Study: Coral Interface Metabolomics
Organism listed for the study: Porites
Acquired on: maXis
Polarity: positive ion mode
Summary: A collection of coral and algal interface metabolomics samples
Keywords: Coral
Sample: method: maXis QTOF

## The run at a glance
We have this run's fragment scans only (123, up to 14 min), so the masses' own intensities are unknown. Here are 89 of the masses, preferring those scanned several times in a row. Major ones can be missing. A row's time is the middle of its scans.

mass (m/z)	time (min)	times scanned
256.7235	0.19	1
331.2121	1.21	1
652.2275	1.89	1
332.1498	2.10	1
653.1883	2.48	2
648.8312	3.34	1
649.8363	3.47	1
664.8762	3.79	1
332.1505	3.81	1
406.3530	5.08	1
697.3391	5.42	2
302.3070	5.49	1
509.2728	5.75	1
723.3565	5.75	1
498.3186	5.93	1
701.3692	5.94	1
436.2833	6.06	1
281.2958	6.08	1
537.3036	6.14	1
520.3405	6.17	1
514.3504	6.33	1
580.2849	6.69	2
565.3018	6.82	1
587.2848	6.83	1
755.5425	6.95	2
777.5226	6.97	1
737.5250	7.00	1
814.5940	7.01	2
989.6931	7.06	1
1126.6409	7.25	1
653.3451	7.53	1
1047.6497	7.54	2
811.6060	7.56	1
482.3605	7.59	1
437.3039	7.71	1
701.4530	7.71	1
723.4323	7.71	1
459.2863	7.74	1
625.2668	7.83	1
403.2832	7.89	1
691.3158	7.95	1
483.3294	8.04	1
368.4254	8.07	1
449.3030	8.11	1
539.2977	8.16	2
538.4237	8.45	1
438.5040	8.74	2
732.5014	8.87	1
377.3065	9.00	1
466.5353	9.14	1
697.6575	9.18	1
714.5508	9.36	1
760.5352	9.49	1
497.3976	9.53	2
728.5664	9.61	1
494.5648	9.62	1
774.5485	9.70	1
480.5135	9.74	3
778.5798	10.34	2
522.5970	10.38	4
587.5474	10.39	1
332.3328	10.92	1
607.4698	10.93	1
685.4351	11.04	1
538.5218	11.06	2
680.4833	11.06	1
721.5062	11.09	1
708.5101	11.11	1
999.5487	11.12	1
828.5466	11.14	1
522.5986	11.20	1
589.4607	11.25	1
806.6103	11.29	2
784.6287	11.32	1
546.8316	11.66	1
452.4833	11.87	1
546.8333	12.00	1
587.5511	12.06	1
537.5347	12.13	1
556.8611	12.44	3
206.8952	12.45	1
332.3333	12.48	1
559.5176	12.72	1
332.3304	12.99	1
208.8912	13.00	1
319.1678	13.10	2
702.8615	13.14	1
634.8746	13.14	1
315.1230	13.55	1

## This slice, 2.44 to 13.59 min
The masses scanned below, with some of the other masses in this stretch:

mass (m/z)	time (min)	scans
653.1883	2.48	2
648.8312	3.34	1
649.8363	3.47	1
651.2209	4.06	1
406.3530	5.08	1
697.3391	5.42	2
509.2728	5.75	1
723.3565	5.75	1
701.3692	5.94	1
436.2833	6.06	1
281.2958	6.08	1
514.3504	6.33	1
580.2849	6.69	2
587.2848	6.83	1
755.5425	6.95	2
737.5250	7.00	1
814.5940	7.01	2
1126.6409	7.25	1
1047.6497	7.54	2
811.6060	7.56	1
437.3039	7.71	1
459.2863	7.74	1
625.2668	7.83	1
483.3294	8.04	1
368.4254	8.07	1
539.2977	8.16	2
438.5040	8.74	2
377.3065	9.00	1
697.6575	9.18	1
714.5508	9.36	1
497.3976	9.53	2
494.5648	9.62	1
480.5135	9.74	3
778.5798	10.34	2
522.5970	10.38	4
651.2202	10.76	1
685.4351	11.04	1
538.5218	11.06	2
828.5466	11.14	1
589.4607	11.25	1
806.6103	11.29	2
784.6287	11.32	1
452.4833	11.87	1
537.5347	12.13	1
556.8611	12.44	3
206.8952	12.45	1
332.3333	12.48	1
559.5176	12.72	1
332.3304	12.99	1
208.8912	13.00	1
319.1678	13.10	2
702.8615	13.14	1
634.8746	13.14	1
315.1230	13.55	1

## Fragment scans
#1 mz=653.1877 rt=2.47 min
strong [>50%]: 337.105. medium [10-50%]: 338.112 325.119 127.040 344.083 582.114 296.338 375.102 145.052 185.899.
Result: Small ions: 127.040 C6H7O3+. No formula scored well. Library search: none.

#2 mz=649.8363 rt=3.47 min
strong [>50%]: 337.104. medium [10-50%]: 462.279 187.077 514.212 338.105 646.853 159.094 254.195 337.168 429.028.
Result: No formula scored well. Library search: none.

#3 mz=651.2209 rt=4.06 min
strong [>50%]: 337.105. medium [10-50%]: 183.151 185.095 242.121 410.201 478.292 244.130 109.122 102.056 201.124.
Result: Small ions: 102.056 C4H8NO2+. No formula scored well. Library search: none.

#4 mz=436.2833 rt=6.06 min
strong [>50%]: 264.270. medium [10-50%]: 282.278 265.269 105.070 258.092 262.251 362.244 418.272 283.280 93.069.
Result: Precursor loses H2O to 418.272. Small ions: 105.070 C8H9+, 93.069 C7H9+. No formula scored well. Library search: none.

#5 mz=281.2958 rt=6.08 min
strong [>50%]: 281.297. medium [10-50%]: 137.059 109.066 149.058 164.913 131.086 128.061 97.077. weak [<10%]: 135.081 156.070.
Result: No formula scored well. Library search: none.

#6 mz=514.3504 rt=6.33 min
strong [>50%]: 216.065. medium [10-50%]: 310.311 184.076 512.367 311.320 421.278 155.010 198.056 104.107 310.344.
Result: Small ions: 104.107 C5H14NO+. Commonly read as 104.107 (choline), though other structures fit. No formula scored well. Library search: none.

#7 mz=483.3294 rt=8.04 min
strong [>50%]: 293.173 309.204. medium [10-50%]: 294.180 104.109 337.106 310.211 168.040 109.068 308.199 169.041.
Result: Small ions: 168.040 C6H6N3O3+. No formula scored well. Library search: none.

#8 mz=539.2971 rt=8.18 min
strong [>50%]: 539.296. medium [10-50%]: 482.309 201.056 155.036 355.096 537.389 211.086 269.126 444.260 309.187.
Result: Ion formula probably C30H44NaO7+. A better scan would help confirm this. Much of the strong signal is not assigned to this ion.

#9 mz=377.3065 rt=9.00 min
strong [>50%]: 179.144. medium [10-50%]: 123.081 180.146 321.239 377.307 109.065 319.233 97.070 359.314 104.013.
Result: Small ions: 123.081 C8H11O+, 109.065 C7H9O+. No formula scored well. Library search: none.

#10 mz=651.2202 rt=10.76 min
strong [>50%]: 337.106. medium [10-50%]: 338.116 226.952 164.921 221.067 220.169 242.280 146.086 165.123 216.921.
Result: Small ions: 165.123 C6H17N2O3+. No formula scored well. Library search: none.

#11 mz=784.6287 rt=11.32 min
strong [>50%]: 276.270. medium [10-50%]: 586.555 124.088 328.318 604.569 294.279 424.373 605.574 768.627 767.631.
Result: Ion formula probably C45H86NO9+. Estimated probability 0.83.
Annotated peaks:
- m/z 604.569 C39H74NO3+
- m/z 586.555 C39H72NO2+
- m/z 294.279 C19H36NO+
- m/z 276.270 C19H34N+

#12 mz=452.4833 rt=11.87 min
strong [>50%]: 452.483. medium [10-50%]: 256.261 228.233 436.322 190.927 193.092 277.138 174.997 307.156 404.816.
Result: Ion formula probably C30H62NO+. A better scan would help confirm this. Much of the strong signal is not assigned to this ion.

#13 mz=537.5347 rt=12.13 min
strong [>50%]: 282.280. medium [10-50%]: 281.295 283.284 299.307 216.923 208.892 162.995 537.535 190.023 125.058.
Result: Ion formula probably C34H69N2O2+. Estimated probability 0.83.
Possible structures for C34H68N2O2 [M+H]+ (probability):
- N-[2-(hexadecanoylamino)ethyl]hexadecanamide, CCCCCCCCCCCCCCCC(=O)NCCNC(=O)CCCCCCCCCCCCCCC, p=0.29
- 2-hexyl-N-[2-(2-hexyldecanoylamino)ethyl]decanamide, CCCCCCCCC(CCCCCC)C(=O)NCCNC(=O)C(CCCCCC)CCCCCCCC, p=0.04
- none of these, p=0.67
Annotated peaks:
- m/z 537.535 C34H69N2O2+ precursor
- m/z 299.307 C18H39N2O+
- m/z 282.280 C18H36NO+
- m/z 281.295 C18H37N2+

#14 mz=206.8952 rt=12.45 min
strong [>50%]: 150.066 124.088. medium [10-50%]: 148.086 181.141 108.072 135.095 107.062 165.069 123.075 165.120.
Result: Ion formula probably C5HBrKN2+. Much of the strong signal is not assigned to this ion.

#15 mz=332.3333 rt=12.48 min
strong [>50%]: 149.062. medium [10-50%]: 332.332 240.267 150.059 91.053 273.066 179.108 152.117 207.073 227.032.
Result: Small ions: 91.053 C7H7+. Commonly read as 91.053 (benzyl or tropylium), though other structures fit. No formula scored well. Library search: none.

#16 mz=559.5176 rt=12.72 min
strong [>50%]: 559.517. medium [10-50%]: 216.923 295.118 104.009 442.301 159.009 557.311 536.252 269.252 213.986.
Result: Ion formula probably C34H68N2NaO2+. Another ion of the same compound would help confirm this.

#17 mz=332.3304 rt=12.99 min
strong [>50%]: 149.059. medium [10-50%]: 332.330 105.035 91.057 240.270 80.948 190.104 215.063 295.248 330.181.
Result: Ion formula probably C23H42N+. Much of the strong signal is not assigned to this ion.

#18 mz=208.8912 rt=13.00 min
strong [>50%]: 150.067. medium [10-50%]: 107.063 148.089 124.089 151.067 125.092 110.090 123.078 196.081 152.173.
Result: No formula scored well. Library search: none.

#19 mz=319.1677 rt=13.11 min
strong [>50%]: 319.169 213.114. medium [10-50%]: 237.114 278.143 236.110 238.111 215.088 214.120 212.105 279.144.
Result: Tentative formulas, best first: C14H27N2O4S+, score 0.17. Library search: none.

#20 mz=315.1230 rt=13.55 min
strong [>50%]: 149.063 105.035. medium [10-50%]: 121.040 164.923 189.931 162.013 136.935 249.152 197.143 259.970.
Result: Ion formula probably C18H19O5+. Much of the strong signal is not assigned to this ion.

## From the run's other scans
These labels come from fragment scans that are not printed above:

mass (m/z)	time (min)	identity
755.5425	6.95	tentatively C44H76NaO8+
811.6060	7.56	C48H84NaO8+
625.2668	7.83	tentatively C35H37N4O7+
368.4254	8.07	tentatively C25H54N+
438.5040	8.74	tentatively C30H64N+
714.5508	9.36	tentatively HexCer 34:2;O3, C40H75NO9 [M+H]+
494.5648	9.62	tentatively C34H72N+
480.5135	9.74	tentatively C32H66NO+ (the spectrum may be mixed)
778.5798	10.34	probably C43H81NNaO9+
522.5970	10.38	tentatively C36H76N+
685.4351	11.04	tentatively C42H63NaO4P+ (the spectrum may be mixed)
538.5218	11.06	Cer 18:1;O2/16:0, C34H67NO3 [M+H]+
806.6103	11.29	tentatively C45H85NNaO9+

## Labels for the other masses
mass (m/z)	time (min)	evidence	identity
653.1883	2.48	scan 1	unknown
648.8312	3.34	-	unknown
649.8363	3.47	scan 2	unknown
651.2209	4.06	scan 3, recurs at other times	unknown (perhaps background, or a peak's tail)
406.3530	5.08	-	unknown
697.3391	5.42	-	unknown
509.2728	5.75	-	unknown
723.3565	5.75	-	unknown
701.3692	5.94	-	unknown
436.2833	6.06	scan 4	unknown
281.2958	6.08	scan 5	unknown
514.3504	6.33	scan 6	unknown
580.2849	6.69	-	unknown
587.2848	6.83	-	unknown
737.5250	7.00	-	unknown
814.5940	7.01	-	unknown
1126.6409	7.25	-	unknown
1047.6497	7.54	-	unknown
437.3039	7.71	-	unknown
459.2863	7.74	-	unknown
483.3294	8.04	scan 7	unknown
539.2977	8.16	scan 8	tentatively C30H44NaO7+ (the spectrum may be mixed)
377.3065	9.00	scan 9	unknown
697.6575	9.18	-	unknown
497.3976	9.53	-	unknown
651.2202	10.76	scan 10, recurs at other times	unknown (perhaps background, or a peak's tail)
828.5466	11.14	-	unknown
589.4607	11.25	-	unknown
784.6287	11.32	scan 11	tentatively C45H86NO9+
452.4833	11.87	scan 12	tentatively C30H62NO+ (the spectrum may be mixed)
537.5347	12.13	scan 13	tentatively C34H69N2O2+
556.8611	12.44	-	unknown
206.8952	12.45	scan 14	tentatively C5HBrKN2+ (the spectrum may be mixed)
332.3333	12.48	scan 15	unknown
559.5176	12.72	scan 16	tentatively C34H68N2NaO2+
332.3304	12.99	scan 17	tentatively C23H42N+ (the spectrum may be mixed)
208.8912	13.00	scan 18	unknown
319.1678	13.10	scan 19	unknown
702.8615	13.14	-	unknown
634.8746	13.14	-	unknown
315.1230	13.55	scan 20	tentatively C18H19O5+ (the spectrum may be mixed)